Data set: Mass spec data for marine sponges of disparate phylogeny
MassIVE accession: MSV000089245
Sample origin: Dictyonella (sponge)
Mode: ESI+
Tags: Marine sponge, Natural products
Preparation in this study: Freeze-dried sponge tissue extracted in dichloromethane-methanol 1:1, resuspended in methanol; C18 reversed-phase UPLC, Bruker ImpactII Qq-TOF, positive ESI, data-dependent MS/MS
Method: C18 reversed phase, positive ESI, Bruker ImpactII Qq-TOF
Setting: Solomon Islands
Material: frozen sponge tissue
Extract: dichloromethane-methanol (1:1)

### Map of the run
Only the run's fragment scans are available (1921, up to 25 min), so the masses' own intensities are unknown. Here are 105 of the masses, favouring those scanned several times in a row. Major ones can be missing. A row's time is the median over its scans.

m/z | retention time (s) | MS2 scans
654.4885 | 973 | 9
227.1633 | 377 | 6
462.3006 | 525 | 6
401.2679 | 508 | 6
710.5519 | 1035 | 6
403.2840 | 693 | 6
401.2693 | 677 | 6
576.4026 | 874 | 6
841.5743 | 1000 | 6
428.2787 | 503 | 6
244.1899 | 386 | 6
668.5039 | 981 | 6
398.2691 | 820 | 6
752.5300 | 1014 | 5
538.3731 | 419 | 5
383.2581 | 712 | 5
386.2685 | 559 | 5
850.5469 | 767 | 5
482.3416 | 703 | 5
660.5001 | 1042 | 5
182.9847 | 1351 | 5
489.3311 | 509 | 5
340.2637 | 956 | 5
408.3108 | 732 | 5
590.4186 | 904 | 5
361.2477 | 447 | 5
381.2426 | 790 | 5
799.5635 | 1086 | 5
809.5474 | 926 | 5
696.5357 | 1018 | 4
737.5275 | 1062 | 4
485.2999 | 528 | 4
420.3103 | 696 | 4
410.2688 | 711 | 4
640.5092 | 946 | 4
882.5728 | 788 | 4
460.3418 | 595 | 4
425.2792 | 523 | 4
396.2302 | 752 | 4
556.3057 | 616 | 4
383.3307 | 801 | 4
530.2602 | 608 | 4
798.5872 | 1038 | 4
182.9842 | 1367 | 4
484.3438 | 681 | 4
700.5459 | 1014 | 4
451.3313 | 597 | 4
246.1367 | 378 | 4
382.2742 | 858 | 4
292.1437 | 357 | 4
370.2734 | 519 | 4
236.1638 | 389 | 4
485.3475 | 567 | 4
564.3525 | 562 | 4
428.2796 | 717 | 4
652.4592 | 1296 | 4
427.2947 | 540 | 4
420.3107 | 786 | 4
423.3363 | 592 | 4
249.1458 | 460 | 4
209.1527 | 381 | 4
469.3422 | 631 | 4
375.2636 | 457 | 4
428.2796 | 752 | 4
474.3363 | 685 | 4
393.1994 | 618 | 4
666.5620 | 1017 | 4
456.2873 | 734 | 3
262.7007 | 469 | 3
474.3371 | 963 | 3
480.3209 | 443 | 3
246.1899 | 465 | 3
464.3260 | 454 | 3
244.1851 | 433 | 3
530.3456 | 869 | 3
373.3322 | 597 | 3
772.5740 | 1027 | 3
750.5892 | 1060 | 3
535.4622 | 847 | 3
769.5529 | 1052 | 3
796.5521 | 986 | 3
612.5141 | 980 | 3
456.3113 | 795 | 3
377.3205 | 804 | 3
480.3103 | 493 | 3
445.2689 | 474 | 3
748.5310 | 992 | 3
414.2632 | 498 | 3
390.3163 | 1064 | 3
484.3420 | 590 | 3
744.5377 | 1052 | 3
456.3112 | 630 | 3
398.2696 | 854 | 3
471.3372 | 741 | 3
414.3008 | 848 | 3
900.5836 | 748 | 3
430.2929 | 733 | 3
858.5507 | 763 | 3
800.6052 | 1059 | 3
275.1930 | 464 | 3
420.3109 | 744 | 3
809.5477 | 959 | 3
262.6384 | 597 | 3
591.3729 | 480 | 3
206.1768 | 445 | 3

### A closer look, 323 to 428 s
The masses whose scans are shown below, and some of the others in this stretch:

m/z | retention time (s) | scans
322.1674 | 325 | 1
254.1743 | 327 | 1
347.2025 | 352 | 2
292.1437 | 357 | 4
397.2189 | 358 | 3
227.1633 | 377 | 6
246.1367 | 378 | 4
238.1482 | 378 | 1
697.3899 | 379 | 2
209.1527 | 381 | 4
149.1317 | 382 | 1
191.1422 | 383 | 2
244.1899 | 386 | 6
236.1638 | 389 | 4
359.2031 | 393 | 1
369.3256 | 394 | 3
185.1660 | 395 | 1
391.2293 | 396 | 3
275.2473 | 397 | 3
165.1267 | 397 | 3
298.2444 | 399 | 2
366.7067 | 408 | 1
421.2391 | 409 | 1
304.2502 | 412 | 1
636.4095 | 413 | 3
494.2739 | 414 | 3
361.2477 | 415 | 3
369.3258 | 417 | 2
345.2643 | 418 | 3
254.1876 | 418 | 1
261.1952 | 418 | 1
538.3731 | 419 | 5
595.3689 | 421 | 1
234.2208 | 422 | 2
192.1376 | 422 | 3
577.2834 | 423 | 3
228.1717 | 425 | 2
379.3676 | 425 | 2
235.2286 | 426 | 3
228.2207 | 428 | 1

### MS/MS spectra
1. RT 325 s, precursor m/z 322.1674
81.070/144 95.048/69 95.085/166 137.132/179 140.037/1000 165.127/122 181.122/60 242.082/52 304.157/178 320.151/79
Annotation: Ion C14H28NO5S+, likely [M+H]+ of C14H27NO5S; structure open.
Annotated peaks: 304.157 C14H26NO4S+ (H2O lost); 181.122 C11H17O2+; 165.127 C11H17O+; 140.037 C3H10NO3S+; 95.085 C7H11+; 95.048 C6H7O+; 81.070 C6H9+

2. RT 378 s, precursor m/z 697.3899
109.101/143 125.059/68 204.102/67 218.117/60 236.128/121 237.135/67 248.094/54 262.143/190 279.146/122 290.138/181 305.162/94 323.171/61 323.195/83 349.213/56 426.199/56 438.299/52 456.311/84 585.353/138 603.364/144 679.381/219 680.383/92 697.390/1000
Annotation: Losses from the precursor: H2O to 679.381. Candidate ion formulas, none certain: C35H57N2O12+, score 0.27.

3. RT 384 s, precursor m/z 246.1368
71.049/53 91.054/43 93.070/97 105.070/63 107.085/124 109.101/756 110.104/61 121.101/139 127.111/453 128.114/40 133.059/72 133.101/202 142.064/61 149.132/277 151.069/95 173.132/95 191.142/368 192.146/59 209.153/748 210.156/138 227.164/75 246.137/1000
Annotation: By mass alone: 107.085 C8H11+, 93.070 C7H9+.

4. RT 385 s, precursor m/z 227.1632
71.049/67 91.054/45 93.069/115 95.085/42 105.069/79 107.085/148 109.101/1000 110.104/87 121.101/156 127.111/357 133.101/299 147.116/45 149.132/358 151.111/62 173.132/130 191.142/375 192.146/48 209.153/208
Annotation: Ion C13H23O3+, likely [M+H]+ of C13H22O3; structure open.
Annotated peaks: 209.153 C13H21O2+ (H2O lost); 191.142 C13H19O+ (2 H2O lost); 173.132 C13H17+ (3 H2O lost); 151.111 C10H15O+ (C3H8O2 lost); 149.132 C11H17+ (C2H6O3 lost); 147.116 C11H15+; 133.101 C10H13+; 127.111 C8H15O+; 109.101 C8H13+; 107.085 C8H11+; 105.069 C8H9+; 95.085 C7H11+; 93.069 C7H9+; 91.054 C7H7+; 71.049 C4H7O+

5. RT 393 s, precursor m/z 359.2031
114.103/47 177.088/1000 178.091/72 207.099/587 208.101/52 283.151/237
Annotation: Composition C14H27N6O5+; not identified further. Likely class: Organonitrogen compounds.
Annotated peaks: 283.151 C11H19N6O3+ (C3H8O2 lost); 207.099 C7H15N2O5+; 114.103 C5H12N3+

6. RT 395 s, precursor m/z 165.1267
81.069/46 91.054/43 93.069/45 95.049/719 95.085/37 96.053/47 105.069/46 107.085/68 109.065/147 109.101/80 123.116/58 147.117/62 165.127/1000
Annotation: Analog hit: Cashmeran | CC1C(C)(C)C2=C(C(=O)CCC2)C1(C)C | [M+H]+ | delta -42.0470 | -C3H6. Formula C11H16O, [M+H]+. The scaffold is a hypothesis.
Annotated peaks: 165.127 precursor; 147.117 C11H15+ (H2O lost); 109.101 C8H13+ (C3H4O lost); 109.065 C7H9O+ (C4H8 lost); 107.085 C8H11+ (C3H6O lost); 105.069 C8H9+ (C3H8O lost); 95.085 C7H11+ (C4H6O lost); 95.049 C6H7O+ (C5H10 lost); 93.069 C7H9+ (C4H8O lost); 91.054 C7H7+ (C4H10O lost); 81.069 C6H9+ (C5H8O lost)

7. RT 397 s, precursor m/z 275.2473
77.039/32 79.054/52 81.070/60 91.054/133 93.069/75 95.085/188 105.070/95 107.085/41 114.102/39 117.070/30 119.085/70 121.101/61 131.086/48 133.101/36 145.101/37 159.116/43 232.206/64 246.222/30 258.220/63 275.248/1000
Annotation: Ion C18H31N2+, likely [M+H]+ of C18H30N2; structure open.
Possible structures for C18H30N2 [M+H]+ (probability): 0.09 4,13-diazapentacyclo[9.7.1.12,6.015,19.010,20]icosane, C1CC2CNCC3C4CCCC5CNCC(C(C1)C23)C54; 0.05 CCC1(CN)C2CC(C3C4C=CC(C4)C32)C1(CC)CN; 0.86 none of these
Annotated peaks: 275.248 precursor; 258.220 C18H28N+ (NH3 lost); 246.222 C17H28N+ (CH3N lost); 232.206 C16H26N+ (C2H5N lost); 159.116 C12H15+; 145.101 C11H13+; 133.101 C10H13+; 131.086 C10H11+; 119.085 C9H11+; 117.070 C9H9+; 107.085 C8H11+; 105.070 C8H9+; 95.085 C7H11+; 93.069 C7H9+; 91.054 C7H7+; 81.070 C6H9+; 79.054 C6H7+; 77.039 C6H5+

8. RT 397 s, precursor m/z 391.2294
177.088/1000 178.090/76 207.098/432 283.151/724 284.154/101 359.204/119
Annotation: [M+H]+, C15H30N6O6, COCN(COC)c1nc(N(COC)COC)nc(N(COC)COC)n1, Hexa(methoxymethyl)melamine [level 2]. Class: Organonitrogen compounds.
Annotated peaks: 359.204 C14H27N6O5+ (CH4O lost)

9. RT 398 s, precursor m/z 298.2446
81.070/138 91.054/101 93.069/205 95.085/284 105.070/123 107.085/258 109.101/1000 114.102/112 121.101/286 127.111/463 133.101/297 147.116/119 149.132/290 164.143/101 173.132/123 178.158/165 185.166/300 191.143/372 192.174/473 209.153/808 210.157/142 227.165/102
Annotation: By mass alone: 95.085 C7H11+, 93.069 C7H9+, 91.054 C7H7+, 81.070 C6H9+.

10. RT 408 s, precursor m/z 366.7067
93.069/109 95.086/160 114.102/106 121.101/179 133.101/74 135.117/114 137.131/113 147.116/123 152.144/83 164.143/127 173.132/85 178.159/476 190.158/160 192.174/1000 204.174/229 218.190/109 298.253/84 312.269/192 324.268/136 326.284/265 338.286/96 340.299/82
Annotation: By mass alone: 152.144 C10H18N+, 135.117 C10H15+, 133.101 C10H13+, 95.086 C7H11+.

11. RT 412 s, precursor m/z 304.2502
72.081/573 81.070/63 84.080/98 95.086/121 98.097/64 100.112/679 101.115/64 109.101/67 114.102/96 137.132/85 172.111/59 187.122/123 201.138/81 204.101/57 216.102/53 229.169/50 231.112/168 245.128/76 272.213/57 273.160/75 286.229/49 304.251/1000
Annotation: By mass alone: 100.112 C6H14N+, 98.097 C6H12N+, 95.086 C7H11+, 84.080 C5H10N+, 81.070 C6H9+, 72.081 C4H10N+.

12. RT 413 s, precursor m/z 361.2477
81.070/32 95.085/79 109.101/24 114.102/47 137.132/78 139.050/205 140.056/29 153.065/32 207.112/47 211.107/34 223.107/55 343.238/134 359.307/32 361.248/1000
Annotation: Composition C21H33N2O3+; not identified further.
Annotated peaks: 361.248 precursor; 343.238 C21H31N2O2+ (H2O lost); 223.107 C11H15N2O3+; 211.107 C10H15N2O3+; 207.112 C11H15N2O2+; 153.065 C7H9N2O2+; 139.050 C6H7N2O2+; 109.101 C8H13+; 95.085 C7H11+; 81.070 C6H9+

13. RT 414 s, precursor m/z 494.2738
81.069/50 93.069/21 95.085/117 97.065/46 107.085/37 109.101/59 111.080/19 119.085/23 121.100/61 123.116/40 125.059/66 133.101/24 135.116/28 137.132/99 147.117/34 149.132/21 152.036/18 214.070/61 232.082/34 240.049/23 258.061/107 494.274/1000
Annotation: Candidate ion formulas, none certain: C26H40NO8+, score 0.53. Under C26H40NO8+: assigned ions: 258.061 C10H12NO7+, 240.049 C10H10NO6+, 232.082 C9H14NO6+, 214.070 C9H12NO5+, 149.132 C11H17+, 147.117 C11H15+, 135.116 C10H15+, 133.101 C10H13+, 125.059 C7H9O2+, 119.085 C9H11+, 111.080 C7H11O+, 109.101 C8H13+, 107.085 C8H11+, 97.065 C6H9O+, 95.085 C7H11+, 93.069 C7H9+, 81.069 C6H9+. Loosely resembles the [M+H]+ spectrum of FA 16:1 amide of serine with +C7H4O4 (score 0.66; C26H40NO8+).

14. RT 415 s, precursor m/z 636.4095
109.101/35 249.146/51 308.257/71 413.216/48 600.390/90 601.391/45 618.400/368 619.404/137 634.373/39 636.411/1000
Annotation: Ion C35H58NO9+, likely [M+H]+ of C35H57NO9; structure open.
Annotated peaks: 636.411 precursor; 618.400 C35H56NO8+ (H2O lost); 600.390 C35H54NO7+ (2 H2O lost); 413.216 C21H33O8+; 308.257 C19H34NO2+; 109.101 C8H13+

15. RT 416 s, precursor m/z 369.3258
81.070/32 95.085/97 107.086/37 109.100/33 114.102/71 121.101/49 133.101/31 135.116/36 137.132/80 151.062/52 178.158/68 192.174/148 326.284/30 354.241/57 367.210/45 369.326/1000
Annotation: Best ion formula, uncertain: C25H41N2+.
Annotated peaks: 369.326 precursor; 326.284 C23H36N+ (C2H5N lost); 192.174 C13H22N+; 178.158 C12H20N+; 135.116 C10H15+; 133.101 C10H13+; 109.100 C8H13+; 107.086 C8H11+; 95.085 C7H11+; 81.070 C6H9+

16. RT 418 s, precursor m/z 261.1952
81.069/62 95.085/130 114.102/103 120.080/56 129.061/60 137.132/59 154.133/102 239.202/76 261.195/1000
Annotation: Best ion formula, uncertain: C16H25N2O+. A better scan would help confirm this.

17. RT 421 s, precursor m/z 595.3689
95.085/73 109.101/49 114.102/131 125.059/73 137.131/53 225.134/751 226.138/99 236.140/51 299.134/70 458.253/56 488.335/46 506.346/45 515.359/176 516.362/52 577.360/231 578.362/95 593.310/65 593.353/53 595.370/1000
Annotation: Losses from the precursor: H2O to 577.360. By mass alone: 109.101 C8H13+, 95.085 C7H11+.

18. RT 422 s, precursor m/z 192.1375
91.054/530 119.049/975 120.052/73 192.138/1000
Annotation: DEET, C12H17NO, [M+H]+, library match (level 2). SMILES CCN(CC)C(=O)c1cccc(C)c1. (Benzenoids / Benzene and substituted derivatives).
Annotated peaks: 192.138 precursor; 119.049 C8H7O+ from *C(=O)c1cccc(C)c1; 91.054 C7H7+ from *c1cccc(C)c1

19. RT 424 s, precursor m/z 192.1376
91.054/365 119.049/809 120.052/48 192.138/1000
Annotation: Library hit: DEET; C12H17NO; [M+H]+; CCN(CC)C(=O)c1cccc(C)c1. Regioisomers cannot be ruled out by MS2. Compound class: Benzenoids / Benzene and substituted derivatives.
Annotated peaks: 192.138 precursor; 119.049 C8H7O+ from *C(=O)c1cccc(C)c1; 91.054 C7H7+ from *c1cccc(C)c1

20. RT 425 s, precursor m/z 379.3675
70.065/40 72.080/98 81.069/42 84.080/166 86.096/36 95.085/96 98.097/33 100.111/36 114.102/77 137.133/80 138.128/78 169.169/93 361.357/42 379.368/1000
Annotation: Composition C24H47N2O+; not identified further.
Annotated peaks: 379.368 precursor; 361.357 C24H45N2+ (H2O lost); 169.169 C10H21N2+; 138.128 C9H16N+; 100.111 C6H14N+; 98.097 C6H12N+; 95.085 C7H11+; 86.096 C5H12N+; 84.080 C5H10N+; 81.069 C6H9+; 72.080 C4H10N+; 70.065 C4H8N+

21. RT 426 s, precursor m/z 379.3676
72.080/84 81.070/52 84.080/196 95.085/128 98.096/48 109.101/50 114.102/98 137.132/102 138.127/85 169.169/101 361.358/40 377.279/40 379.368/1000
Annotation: Composition C24H47N2O+; not identified further.
Annotated peaks: 379.368 precursor; 361.358 C24H45N2+ (H2O lost); 169.169 C10H21N2+; 138.127 C9H16N+; 109.101 C8H13+; 98.096 C6H12N+; 95.085 C7H11+; 84.080 C5H10N+; 81.070 C6H9+; 72.080 C4H10N+

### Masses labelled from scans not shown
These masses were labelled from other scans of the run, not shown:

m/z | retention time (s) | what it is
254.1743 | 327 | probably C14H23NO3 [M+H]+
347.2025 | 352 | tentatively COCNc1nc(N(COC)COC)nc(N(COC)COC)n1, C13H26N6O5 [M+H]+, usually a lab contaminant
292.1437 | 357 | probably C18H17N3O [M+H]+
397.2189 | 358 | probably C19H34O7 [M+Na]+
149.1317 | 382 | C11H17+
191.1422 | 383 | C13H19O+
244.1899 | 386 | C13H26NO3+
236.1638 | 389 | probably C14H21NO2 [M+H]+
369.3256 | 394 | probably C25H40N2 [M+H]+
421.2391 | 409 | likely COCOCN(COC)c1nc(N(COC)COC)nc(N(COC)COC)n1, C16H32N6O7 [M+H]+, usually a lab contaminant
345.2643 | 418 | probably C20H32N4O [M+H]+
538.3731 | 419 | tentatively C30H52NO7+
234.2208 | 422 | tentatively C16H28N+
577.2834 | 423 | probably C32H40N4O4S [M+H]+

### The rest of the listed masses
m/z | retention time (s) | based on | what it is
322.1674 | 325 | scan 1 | probably C14H27NO5S [M+H]+
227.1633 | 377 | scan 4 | probably C13H22O3 [M+H]+
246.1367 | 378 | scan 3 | unknown
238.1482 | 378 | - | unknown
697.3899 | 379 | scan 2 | unknown
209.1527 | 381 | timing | probably [M+H-H2O]+ of the molecule that gives 227.1633 (C13H22O3)
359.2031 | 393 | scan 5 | C14H27N6O5+
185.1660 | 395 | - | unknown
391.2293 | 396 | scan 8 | putatively Hexa(methoxymethyl)melamine, C15H30N6O6 [M+H]+, usually a lab contaminant
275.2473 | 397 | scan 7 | probably C18H30N2 [M+H]+
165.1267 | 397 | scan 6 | probably C11H16O [M+H]+
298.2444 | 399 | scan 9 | unknown
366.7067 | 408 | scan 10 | unknown
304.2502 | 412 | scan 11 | unknown
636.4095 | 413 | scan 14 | probably C35H57NO9 [M+H]+
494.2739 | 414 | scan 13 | unknown
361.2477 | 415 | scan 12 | C21H33N2O3+
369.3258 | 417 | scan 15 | tentatively C25H41N2+
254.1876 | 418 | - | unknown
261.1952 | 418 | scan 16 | tentatively C16H25N2O+
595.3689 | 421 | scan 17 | unknown
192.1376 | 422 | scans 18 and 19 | putatively DEET, C12H17NO [M+H]+
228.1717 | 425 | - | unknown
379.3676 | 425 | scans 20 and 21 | C24H47N2O+
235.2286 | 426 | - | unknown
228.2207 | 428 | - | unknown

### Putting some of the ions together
- At 377 s, 2 masses probably come from one molecule, C13H22O3: 227.1633 [M+H]+ and 209.1527 [M+H-H2O]+.